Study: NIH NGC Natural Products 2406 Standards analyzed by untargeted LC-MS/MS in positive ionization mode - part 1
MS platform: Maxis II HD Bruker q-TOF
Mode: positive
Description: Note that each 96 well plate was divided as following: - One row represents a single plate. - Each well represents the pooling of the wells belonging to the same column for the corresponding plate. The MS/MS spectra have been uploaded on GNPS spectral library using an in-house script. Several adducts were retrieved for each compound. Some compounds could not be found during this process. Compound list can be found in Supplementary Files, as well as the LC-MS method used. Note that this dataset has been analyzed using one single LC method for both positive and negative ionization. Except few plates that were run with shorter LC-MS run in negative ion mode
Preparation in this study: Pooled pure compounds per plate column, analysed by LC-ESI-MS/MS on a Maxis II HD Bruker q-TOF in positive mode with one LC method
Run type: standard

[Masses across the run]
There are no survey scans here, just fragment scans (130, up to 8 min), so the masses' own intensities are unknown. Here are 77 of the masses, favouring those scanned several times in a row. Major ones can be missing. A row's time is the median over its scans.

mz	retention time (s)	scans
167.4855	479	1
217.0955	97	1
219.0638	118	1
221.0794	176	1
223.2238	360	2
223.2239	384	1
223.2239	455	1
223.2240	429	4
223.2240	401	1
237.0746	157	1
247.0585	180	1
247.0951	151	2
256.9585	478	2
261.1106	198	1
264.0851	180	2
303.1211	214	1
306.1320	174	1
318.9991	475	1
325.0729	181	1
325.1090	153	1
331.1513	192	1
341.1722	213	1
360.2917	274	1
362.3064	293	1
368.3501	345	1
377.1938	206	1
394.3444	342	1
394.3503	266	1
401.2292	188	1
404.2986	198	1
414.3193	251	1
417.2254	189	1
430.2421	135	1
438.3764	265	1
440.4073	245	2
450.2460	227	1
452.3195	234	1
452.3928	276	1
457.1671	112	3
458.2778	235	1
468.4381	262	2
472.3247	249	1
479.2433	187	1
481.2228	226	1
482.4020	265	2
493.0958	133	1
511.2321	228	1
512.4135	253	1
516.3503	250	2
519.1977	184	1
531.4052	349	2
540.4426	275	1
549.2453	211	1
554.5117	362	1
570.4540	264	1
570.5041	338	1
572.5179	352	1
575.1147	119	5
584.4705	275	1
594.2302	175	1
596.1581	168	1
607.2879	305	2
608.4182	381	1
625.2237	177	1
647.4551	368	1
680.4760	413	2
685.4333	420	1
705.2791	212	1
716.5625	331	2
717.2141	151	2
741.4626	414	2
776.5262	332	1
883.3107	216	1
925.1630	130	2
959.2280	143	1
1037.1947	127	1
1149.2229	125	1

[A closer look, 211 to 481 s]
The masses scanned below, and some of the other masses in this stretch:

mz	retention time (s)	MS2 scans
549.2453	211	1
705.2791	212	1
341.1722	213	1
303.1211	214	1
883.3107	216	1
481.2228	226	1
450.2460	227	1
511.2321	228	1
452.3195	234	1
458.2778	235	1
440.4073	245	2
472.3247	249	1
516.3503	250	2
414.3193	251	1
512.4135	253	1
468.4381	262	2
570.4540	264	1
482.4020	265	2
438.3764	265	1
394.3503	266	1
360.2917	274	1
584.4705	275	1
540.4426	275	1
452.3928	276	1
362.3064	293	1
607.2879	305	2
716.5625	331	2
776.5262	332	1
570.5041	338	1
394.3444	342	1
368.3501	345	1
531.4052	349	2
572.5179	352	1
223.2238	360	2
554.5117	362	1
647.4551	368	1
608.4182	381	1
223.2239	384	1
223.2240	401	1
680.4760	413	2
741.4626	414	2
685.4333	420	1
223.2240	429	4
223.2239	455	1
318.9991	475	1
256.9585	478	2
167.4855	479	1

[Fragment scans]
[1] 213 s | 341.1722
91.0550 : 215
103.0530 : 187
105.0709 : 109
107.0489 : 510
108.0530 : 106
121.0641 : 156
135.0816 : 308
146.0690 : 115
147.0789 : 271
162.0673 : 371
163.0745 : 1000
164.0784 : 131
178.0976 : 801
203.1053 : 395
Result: Composition C21H25O4+; not identified further. Confidence 1.00.
Peak assignments: m/z 91.0550 C7H7+; m/z 103.0530 C8H7+; m/z 105.0709 C8H9+; m/z 107.0489 C7H7O+; m/z 121.0641 C8H9O+; m/z 135.0816 C9H11O+; m/z 147.0789 C10H11O+; m/z 163.0745 C10H11O2+; m/z 203.1053 C13H15O2+

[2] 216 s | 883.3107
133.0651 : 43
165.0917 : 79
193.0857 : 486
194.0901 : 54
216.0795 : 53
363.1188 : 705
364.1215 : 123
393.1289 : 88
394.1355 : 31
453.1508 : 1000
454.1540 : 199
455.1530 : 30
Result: Best ion formula, uncertain: C46H52NaO16+. Another ion of the same compound would help confirm this. Confidence 0.65.
Peak assignments: m/z 133.0651 C9H9O+; m/z 165.0917 C10H13O2+

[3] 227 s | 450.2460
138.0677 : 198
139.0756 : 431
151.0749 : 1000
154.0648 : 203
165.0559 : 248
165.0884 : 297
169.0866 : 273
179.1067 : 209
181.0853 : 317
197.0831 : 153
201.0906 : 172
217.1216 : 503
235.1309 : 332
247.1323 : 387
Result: Best ion formula, uncertain: C24H36NO7+. Confidence 0.78.
Peak assignments: m/z 139.0756 C8H11O2+; m/z 151.0749 C9H11O2+; m/z 154.0648 C11H8N+; m/z 165.0559 C9H9O3+; m/z 169.0866 C9H13O3+; m/z 179.1067 C11H15O2+; m/z 181.0853 C10H13O3+; m/z 201.0906 C13H13O2+; m/z 217.1216 C14H17O2+; m/z 235.1309 C14H19O3+; m/z 247.1323 C15H19O3+

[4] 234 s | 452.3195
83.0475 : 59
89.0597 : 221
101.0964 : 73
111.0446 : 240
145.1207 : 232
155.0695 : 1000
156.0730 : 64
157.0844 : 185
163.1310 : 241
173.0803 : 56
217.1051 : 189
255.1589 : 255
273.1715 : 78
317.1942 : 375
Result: [M+NH4]+ of C22H42O8; best candidate, uncertain: Bis[2-(2-butoxyethoxy)ethyl] hexandioate, CCCCOCCOCCOC(=O)CCCCC(=O)OCCOCCOCCCC. Confidence 0.60.
Peak assignments: m/z 83.0475 C5H7O+; m/z 89.0597 C4H9O2+; m/z 101.0964 C6H13O+; m/z 111.0446 C6H7O2+; m/z 145.1207 C8H17O2+; m/z 155.0695 C8H11O3+; m/z 157.0844 C8H13O3+; m/z 163.1310 C8H19O3+; m/z 173.0803 C8H13O4+; m/z 217.1051 C10H17O5+
Structure candidates for C22H42O8 [M+NH4]+, most likely first: 0.60 Bis[2-(2-butoxyethoxy)ethyl] hexandioate, CCCCOCCOCCOC(=O)CCCCC(=O)OCCOCCOCCCC; 0.40 other

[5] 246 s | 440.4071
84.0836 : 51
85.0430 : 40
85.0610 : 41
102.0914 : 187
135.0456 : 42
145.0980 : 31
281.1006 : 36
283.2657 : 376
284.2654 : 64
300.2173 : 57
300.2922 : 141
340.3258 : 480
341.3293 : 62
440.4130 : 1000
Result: Ion C27H54NO3+, likely [M+H]+ of C27H53NO3; structure open.

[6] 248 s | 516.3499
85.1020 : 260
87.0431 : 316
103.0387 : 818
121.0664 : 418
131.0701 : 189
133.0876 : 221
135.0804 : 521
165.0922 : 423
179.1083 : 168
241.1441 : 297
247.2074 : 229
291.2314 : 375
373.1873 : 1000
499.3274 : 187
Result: [M+NH4]+ of C27H46O8; best candidate, uncertain: CCCCCCCCCc1ccc(OCCOCCOCCOCCOCCOCC(=O)O)cc1. Confidence 0.61.
Peak assignments: m/z 85.1020 C6H13+; m/z 87.0431 C4H7O2+; m/z 103.0387 C4H7O3+; m/z 121.0664 C8H9O+; m/z 131.0701 C6H11O3+; m/z 135.0804 C9H11O+; m/z 165.0922 C10H13O2+; m/z 179.1083 C11H15O2+; m/z 241.1441 C13H21O4+; m/z 247.2074 C17H27O+; m/z 291.2314 C19H31O2+; m/z 373.1873 C18H29O8+; m/z 499.3274 C27H47O8+
Structure candidates for C27H46O8 [M+NH4]+, most likely first: 0.61 CCCCCCCCCc1ccc(OCCOCCOCCOCCOCCOCC(=O)O)cc1; 0.04 CCC(C)CCC(CC)c1ccc(OCCOCCOCCOCCOCCOCC(=O)O)cc1; 0.35 other

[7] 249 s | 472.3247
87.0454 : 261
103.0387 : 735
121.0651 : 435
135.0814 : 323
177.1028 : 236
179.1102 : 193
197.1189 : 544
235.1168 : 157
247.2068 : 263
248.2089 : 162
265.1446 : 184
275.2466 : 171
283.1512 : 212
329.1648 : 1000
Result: Best ion formula, uncertain: C25H46NO7+. This scan alone may not settle the call. Confidence 0.90.
Peak assignments: m/z 87.0454 C4H7O2+; m/z 103.0387 C4H7O3+; m/z 121.0651 C8H9O+; m/z 135.0814 C9H11O+; m/z 197.1189 C11H17O3+; m/z 235.1168 C10H19O6+; m/z 247.2068 C17H27O+; m/z 283.1512 C15H23O5+

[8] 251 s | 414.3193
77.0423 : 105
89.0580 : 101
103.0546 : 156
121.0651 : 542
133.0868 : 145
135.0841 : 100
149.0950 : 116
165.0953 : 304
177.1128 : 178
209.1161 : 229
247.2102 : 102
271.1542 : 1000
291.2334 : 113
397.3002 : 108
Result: Ion C23H44NO5+, likely [M+NH4]+ of C23H40O5; structure open. Confidence 0.88.
Peak assignments: m/z 103.0546 C8H7+; m/z 121.0651 C8H9O+; m/z 149.0950 C10H13O+; m/z 209.1161 C12H17O3+; m/z 271.1542 C14H23O5+
Structure candidates for C23H40O5 [M+NH4]+, most likely first: 0.08 CCCCCCC(C)(C)c1ccc(OCCOCCOCCOCCO)cc1; 0.06 nonoxynol 4, CCCCCCCCCc1ccc(OCCOCCOCCOCCO)cc1; 0.86 other

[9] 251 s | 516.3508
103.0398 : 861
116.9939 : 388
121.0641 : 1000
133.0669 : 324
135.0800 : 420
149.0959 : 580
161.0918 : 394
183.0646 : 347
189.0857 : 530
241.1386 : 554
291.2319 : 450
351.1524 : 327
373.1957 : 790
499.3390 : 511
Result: Composition C27H50NO8+; not identified further. This scan alone may not settle the call. Confidence 0.94.
Peak assignments: m/z 103.0398 C4H7O3+; m/z 121.0641 C8H9O+; m/z 135.0800 C9H11O+; m/z 149.0959 C10H13O+; m/z 183.0646 C9H11O4+; m/z 291.2319 C19H31O2+

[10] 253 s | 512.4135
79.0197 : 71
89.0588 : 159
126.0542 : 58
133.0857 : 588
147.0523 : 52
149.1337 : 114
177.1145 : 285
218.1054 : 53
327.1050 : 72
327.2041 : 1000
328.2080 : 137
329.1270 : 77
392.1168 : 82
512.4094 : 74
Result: Composition C26H58NO8+; not identified further. Confidence 0.96.
Peak assignments: m/z 79.0197 C5H3O+; m/z 89.0588 C4H9O2+; m/z 133.0857 C6H13O3+; m/z 149.1337 C11H17+; m/z 327.2041 C14H31O8+

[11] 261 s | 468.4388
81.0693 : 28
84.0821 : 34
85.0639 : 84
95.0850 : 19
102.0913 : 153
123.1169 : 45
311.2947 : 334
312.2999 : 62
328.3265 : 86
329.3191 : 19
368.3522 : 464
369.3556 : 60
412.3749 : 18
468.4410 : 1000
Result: [M+H]+ of C29H57NO3; a weak lead is CCCCCCCCCCCCCCCCCC(=O)OCCN1C(C)(C)CC(O)CC1(C)C or something close to it. Confidence 0.69.
Peak assignments: m/z 81.0693 C6H9+; m/z 84.0821 C5H10N+; m/z 85.0639 C5H9O+; m/z 95.0850 C7H11+; m/z 102.0913 C5H12NO+; m/z 123.1169 C9H15+; m/z 311.2947 C20H39O2+; m/z 368.3522 C23H46NO2+; m/z 468.4410 C29H58NO3+ precursor

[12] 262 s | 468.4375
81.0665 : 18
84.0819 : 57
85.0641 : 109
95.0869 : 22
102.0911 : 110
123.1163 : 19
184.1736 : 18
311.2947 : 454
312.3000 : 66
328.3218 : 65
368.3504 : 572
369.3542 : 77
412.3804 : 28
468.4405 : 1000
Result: [M+H]+ of C29H57NO3; a weak lead is CCCCCCCCCCCCCCCCCC(=O)OCCN1C(C)(C)CC(O)CC1(C)C or something close to it. Confidence 0.69.
Peak assignments: m/z 84.0819 C5H10N+; m/z 85.0641 C5H9O+; m/z 102.0911 C5H12NO+; m/z 311.2947 C20H39O2+; m/z 328.3218 C20H42NO2+; m/z 368.3504 C23H46NO2+; m/z 412.3804 C25H50NO3+; m/z 468.4405 C29H58NO3+ precursor

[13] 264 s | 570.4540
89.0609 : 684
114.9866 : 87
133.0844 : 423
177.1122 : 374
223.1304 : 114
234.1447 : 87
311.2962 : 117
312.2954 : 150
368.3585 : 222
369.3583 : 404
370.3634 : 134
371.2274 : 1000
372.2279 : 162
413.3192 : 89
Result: Ion C29H64NO9+, likely [M+NH4]+ of C29H60O9; structure open. This scan alone may not settle the call. Confidence 0.83.
Peak assignments: m/z 89.0609 C4H9O2+; m/z 133.0844 C6H13O3+; m/z 177.1122 C8H17O4+; m/z 223.1304 C13H19O3+; m/z 311.2962 C20H39O2+; m/z 371.2274 C16H35O9+
Structure candidates for C29H60O9 [M+NH4]+, most likely first: 0.21 CCCCCCCCCCCC(C)OCCOCCOCCOCCOCCOCCOCCOCCO; 0.11 CCCCCCCCCCCCCOCCOCCOCCOCCOCCOCCOCCOCCO; 0.03 CCCCCCCCCCC(CC)OCCOCCOCCOCCOCCOCCOCCOCCO (in silico); 0.03 CCCCCCC(CCCCCC)OCCOCCOCCOCCOCCOCCOCCOCCO (in silico); 0.62 other

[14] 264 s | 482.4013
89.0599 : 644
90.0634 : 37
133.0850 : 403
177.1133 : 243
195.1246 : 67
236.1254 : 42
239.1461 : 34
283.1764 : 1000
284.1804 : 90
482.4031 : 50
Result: Ion C25H56NO7+, likely [M+NH4]+ of C25H52O7; structure open. Confidence 0.80.
Peak assignments: m/z 195.1246 C8H19O5+; m/z 283.1764 C12H27O7+; m/z 482.4031 C25H56NO7+ precursor
Structure candidates for C25H52O7 [M+NH4]+, most likely first: 0.13 CCCCCCCCCCCCCOCCOCCOCCOCCOCCOCCO; 0.07 CCCCCCCCCCCC(C)OCCOCCOCCOCCOCCOCCO (in silico); 0.80 other

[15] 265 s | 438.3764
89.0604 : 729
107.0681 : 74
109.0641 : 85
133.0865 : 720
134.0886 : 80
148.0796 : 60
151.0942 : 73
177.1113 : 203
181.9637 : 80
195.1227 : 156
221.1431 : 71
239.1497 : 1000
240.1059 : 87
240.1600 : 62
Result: Ion C23H52NO6+, likely [M+NH4]+ of C23H48O6; structure open. Confidence 0.93. Class: Organooxygen compounds.
Peak assignments: m/z 109.0641 C7H9O+; m/z 195.1227 C8H19O5+; m/z 239.1497 C10H23O6+
Structure candidates for C23H48O6 [M+NH4]+, most likely first: 0.22 2-[2-[2-[2-(2-tridecoxyethoxy)ethoxy]ethoxy]ethoxy]ethanol, CCCCCCCCCCCCCOCCOCCOCCOCCOCCO; 0.05 CCCCCCCCCCCC(C)OCCOCCOCCOCCOCCO (in silico); 0.73 other

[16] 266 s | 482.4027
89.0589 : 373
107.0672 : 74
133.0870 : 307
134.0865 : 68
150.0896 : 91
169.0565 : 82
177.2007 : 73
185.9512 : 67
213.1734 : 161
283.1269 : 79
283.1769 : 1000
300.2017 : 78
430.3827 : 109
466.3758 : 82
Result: Ion C25H56NO7+, likely [M+NH4]+ of C25H52O7; structure open. Confidence 0.84. Class: Organooxygen compounds. This scan alone may not settle the call.
Peak assignments: m/z 150.0896 C9H12NO+; m/z 283.1769 C12H27O7+; m/z 466.3758 C24H52NO7+
Structure candidates for C25H52O7 [M+NH4]+, most likely first: 0.21 CCCCCCCCCCCCCOCCOCCOCCOCCOCCOCCO; 0.04 CCCCCCCCCCCC(C)OCCOCCOCCOCCOCCOCCO (in silico); 0.75 other

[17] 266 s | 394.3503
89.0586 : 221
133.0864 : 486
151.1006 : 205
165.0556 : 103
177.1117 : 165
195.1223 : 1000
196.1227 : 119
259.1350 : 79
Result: Ion C21H48NO5+, likely [M+NH4]+ of C21H44O5; structure open. Confidence 0.95.
Peak assignments: m/z 195.1223 C8H19O5+
Structure candidates for C21H44O5 [M+NH4]+, most likely first: 0.43 2-[2-[2-(2-tridecoxyethoxy)ethoxy]ethoxy]ethanol, CCCCCCCCCCCCCOCCOCCOCCOCCO; 0.03 2-[2-[2-(2-tridecan-7-yloxyethoxy)ethoxy]ethoxy]ethanol, CCCCCCC(CCCCCC)OCCOCCOCCOCCO; 0.03 CCCCCCCCCCCC(C)OCCOCCOCCOCCO (in silico); 0.51 other

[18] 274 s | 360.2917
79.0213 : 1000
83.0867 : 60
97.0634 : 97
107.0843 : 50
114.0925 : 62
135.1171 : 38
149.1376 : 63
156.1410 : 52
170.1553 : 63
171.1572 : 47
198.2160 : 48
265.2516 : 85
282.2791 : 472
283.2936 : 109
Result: Best ion formula, uncertain: C23H38NO2+. Another ion of the same compound would help confirm this. Some main peaks are unassigned, so the spectrum may be mixed.

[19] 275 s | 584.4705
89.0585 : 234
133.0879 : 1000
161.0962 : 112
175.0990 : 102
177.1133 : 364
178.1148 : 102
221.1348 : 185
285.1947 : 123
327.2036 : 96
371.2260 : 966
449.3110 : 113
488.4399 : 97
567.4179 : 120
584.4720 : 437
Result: Best ion formula, uncertain: C30H66NO9+. Confidence 0.70.
Peak assignments: m/z 89.0585 C4H9O2+; m/z 161.0962 C11H13O+; m/z 177.1133 C8H17O4+; m/z 221.1348 C17H17+; m/z 327.2036 C14H31O8+; m/z 371.2260 C16H35O9+; m/z 584.4720 C30H66NO9+ precursor

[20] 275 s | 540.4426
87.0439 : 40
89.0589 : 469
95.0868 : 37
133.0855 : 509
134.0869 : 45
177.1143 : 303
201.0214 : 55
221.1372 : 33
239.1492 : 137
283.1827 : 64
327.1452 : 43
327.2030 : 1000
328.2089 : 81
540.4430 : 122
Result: Composition C28H62NO8+; not identified further. Confidence 0.98. Class: Organooxygen compounds.
Peak assignments: m/z 87.0439 C4H7O2+; m/z 239.1492 C10H23O6+; m/z 327.2030 C14H31O8+; m/z 540.4430 C28H62NO8+ precursor

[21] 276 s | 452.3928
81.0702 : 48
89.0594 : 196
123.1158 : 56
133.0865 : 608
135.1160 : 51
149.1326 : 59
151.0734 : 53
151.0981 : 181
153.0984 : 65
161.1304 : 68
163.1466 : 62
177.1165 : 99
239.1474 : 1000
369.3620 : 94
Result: Ion C24H54NO6+, likely [M+NH4]+ of C24H50O6; structure open. Confidence 0.72. Class: Organooxygen compounds.
Peak assignments: m/z 81.0702 C6H9+; m/z 123.1158 C9H15+; m/z 135.1160 C10H15+; m/z 149.1326 C11H17+; m/z 151.0981 C6H15O4+; m/z 163.1466 C12H19+; m/z 239.1474 C10H23O6+

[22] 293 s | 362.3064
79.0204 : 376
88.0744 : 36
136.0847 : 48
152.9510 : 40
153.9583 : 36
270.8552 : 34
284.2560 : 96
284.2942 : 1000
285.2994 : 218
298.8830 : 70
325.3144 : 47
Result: Best ion formula, uncertain: C23H40NO2+. This scan alone may not settle the call.

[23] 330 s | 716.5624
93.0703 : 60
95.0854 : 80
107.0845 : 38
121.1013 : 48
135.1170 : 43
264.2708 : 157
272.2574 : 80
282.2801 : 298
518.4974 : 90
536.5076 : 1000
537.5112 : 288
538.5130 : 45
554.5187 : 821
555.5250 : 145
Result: Ion C40H78NO9+, likely [M+H]+ of C40H77NO9; structure open. Confidence 0.98.
Peak assignments: m/z 93.0703 C7H9+; m/z 95.0854 C7H11+; m/z 121.1013 C9H13+; m/z 135.1170 C10H15+; m/z 264.2708 C18H34N+; m/z 272.2574 C16H34NO2+; m/z 282.2801 C18H36NO+; m/z 518.4974 C34H64NO2+; m/z 536.5076 C34H66NO3+; m/z 554.5187 C34H68NO4+

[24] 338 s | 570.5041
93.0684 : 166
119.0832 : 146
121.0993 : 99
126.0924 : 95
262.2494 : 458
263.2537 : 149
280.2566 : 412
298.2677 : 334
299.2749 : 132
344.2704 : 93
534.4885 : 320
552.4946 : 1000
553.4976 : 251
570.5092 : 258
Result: Ion C34H68NO5+, likely [M+H]+ of C34H67NO5; structure open. Confidence 0.92.
Peak assignments: m/z 93.0684 C7H9+; m/z 121.0993 C9H13+; m/z 126.0924 C7H12NO+; m/z 299.2749 C22H35+; m/z 534.4885 C34H64NO3+; m/z 552.4946 C34H66NO4+; m/z 570.5092 C34H68NO5+ precursor

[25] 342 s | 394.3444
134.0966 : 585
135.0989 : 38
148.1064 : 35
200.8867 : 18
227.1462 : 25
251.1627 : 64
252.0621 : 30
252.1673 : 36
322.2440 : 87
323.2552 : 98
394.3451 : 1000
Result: Ion C28H44N+, likely [M+H]+ of C28H43N; structure open. Confidence 0.81. Class: Benzene and substituted derivatives. This scan alone may not settle the call.
Peak assignments: m/z 134.0966 C9H12N+; m/z 394.3451 C28H44N+ precursor

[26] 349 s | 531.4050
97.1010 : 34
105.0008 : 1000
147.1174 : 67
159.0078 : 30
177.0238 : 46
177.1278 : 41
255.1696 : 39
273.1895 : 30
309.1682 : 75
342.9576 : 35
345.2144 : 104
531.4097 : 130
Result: Ion C30H59O5S+, likely [M+H]+ of C30H58O5S; structure open. Confidence 0.95.
Peak assignments: m/z 105.0008 C3H5O2S+; m/z 147.1174 C11H15+; m/z 177.1278 C12H17O+; m/z 531.4097 C30H59O5S+ precursor
Structure candidates for C30H58O5S [M+H]+, most likely first: 0.14 Didodecyl 3,3'-sulphinylbispropionate, CCCCCCCCCCCCOC(=O)CC[S+]([O-])CCC(=O)OCCCCCCCCCCCC; 0.11 CCCCCCCCCCCCOC(=O)CCSCC(O)C(=O)OCCCCCCCCCCCC; 0.06 CCCCCCCCCCCCOC(=O)CCSCCC(=O)OCCCCCCCCCCCCO (in silico); 0.04 CCCCCCCCCCCCOC(=O)CCSCCC(OCCCCCCCCCCCC)=[O+][O-]; 0.04 CCCCCCCCCCCCOC(=O)CCSCCC(=O)OCCCCCCC(O)CCCCC; 0.61 other

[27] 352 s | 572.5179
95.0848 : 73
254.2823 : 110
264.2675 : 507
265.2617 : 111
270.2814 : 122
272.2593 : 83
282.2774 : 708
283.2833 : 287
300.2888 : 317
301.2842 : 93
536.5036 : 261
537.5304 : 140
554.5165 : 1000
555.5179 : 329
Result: Best ion formula, uncertain: C34H70NO5+. Confidence 0.64.
Peak assignments: m/z 95.0848 C7H11+; m/z 254.2823 C17H36N+; m/z 264.2675 C18H34N+; m/z 270.2814 C17H36NO+; m/z 272.2593 C16H34NO2+; m/z 282.2774 C18H36NO+; m/z 300.2888 C18H38NO2+; m/z 536.5036 C34H66NO3+; m/z 554.5165 C34H68NO4+

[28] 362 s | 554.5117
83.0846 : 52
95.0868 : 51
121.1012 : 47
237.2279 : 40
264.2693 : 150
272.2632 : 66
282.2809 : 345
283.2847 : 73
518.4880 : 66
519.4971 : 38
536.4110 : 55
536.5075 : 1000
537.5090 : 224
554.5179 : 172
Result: Ion C34H68NO4+, likely [M+H]+ of C34H67NO4; structure open. Confidence 0.95.
Peak assignments: m/z 83.0846 C6H11+; m/z 95.0868 C7H11+; m/z 121.1012 C9H13+; m/z 264.2693 C18H34N+; m/z 282.2809 C18H36NO+; m/z 518.4880 C34H64NO2+; m/z 536.5075 C34H66NO3+; m/z 554.5179 C34H68NO4+ precursor

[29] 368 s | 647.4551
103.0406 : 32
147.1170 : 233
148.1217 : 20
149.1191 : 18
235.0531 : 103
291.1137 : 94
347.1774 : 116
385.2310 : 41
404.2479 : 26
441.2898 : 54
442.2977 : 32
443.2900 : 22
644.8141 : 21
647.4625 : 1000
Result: [M+H]+ of C42H63O3P; best candidate, uncertain: Irgafos 168, CC(C)(C)c1ccc(OP(Oc2ccc(C(C)(C)C)cc2C(C)(C)C)Oc2ccc(C(C)(C)C)cc2C(C)(C)C)c(C(C)(C)C)c1. Confidence 0.64. Class: Benzene and substituted derivatives.
Peak assignments: m/z 147.1170 C11H15+; m/z 647.4625 C42H64O3P+ precursor
Structure candidates for C42H63O3P [M+H]+, most likely first: 0.64 Irgafos 168, CC(C)(C)c1ccc(OP(Oc2ccc(C(C)(C)C)cc2C(C)(C)C)Oc2ccc(C(C)(C)C)cc2C(C)(C)C)c(C(C)(C)C)c1; 0.03 tris[2-tert-butyl-4-(2-methylpropyl)phenyl] phosphite, CC(C)Cc1ccc(OP(Oc2ccc(CC(C)C)cc2C(C)(C)C)Oc2ccc(CC(C)C)cc2C(C)(C)C)c(C(C)(C)C)c1; 0.33 other

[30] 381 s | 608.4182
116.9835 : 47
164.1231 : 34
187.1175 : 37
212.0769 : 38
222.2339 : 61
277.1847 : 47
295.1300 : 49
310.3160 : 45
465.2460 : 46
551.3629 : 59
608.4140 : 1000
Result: Best ion formula, uncertain: C36H60NNaO3P+. Another ion of the same compound would help confirm this.

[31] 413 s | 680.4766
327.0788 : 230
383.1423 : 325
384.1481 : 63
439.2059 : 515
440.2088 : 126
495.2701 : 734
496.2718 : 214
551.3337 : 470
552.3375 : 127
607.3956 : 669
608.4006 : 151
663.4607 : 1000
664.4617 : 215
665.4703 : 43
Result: [M+NH4]+ of C42H63O4P, probably Tris(2,4-di-tert-butylphenyl)phosphate, CC(C)(C)c1ccc(OP(=O)(Oc2ccc(C(C)(C)C)cc2C(C)(C)C)Oc2ccc(C(C)(C)C)cc2C(C)(C)C)c(C(C)(C)C)c1. Confidence 0.85.
Peak assignments: m/z 383.1423 C22H24O4P+; m/z 439.2059 C26H32O4P+; m/z 495.2701 C30H40O4P+; m/z 551.3337 C34H48O4P+; m/z 607.3956 C38H56O4P+; m/z 663.4607 C42H64O4P+
Structure candidates for C42H63O4P [M+NH4]+, most likely first: 0.85 Tris(2,4-di-tert-butylphenyl)phosphate, CC(C)(C)c1ccc(OP(=O)(Oc2ccc(C(C)(C)C)cc2C(C)(C)C)Oc2ccc(C(C)(C)C)cc2C(C)(C)C)c(C(C)(C)C)c1; 0.15 other

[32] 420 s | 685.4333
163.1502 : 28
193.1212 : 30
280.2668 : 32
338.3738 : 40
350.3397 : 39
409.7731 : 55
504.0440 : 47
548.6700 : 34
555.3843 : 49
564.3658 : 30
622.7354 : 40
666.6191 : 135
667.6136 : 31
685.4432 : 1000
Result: Best ion formula, uncertain: C42H63NaO4P+. Another ion of the same compound would help confirm this.

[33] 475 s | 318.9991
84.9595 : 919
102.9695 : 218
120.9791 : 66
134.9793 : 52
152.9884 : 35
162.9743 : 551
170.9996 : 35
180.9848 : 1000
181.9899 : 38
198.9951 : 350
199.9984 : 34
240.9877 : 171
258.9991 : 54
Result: Likely inorganic or metal-containing ion. Confidence 0.80.

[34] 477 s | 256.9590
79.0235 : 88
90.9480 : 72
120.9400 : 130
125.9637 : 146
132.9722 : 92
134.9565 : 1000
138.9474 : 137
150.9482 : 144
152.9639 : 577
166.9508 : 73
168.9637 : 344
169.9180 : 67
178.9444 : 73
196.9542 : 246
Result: Likely inorganic or metal-containing ion. Confidence 0.80.

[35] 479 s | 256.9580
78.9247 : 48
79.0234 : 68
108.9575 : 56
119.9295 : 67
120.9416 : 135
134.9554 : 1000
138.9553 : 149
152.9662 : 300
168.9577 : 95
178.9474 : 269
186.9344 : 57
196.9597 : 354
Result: Likely inorganic or metal-containing ion. Confidence 0.80.

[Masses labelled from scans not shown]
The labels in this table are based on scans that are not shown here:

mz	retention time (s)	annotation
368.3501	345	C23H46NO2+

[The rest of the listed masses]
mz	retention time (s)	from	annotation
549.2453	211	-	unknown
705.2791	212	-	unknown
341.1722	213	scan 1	C21H25O4+
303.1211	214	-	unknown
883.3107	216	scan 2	tentatively C46H52NaO16+
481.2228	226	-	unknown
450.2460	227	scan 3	tentatively C24H36NO7+
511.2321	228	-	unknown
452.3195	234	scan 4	tentatively Bis[2-(2-butoxyethoxy)ethyl] hexandioate, C22H42O8 [M+NH4]+, usually a lab contaminant
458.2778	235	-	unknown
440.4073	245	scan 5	probably C27H53NO3 [M+H]+
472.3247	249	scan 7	tentatively C25H46NO7+
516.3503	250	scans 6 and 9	tentatively CCCCCCCCCc1ccc(OCCOCCOCCOCCOCCOCC(=O)O)cc1, C27H46O8 [M+NH4]+, usually a lab contaminant
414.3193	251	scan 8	probably C23H40O5 [M+NH4]+
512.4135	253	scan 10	C26H58NO8+
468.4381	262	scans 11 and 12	tentatively CCCCCCCCCCCCCCCCCC(=O)OCCN1C(C)(C)CC(O)CC1(C)C or an isomer, C29H57NO3 [M+H]+, usually a lab contaminant
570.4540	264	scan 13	probably C29H60O9 [M+NH4]+
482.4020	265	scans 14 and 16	probably C25H52O7 [M+NH4]+
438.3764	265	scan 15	probably C23H48O6 [M+NH4]+
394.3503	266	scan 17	probably C21H44O5 [M+NH4]+
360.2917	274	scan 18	tentatively C23H38NO2+ (the spectrum may be mixed)
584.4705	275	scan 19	tentatively C30H66NO9+
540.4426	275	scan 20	C28H62NO8+
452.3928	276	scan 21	probably C24H50O6 [M+NH4]+
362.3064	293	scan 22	tentatively C23H40NO2+
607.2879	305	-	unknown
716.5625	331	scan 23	probably C40H77NO9 [M+H]+
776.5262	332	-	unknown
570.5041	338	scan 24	probably C34H67NO5 [M+H]+
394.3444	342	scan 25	probably C28H43N [M+H]+
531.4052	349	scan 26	probably C30H58O5S [M+H]+
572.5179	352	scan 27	tentatively C34H70NO5+
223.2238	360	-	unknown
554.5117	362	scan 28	probably C34H67NO4 [M+H]+
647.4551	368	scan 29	tentatively Irgafos 168, C42H63O3P [M+H]+, usually a lab contaminant
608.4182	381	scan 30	tentatively C36H60NNaO3P+
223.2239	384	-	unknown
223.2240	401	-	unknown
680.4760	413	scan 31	likely Tris(2,4-di-tert-butylphenyl)phosphate, C42H63O4P [M+NH4]+, usually a lab contaminant
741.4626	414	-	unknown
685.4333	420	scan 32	tentatively C42H63NaO4P+
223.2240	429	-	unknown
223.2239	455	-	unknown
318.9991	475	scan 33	probably an inorganic or metal-containing ion
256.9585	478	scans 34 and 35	probably an inorganic or metal-containing ion
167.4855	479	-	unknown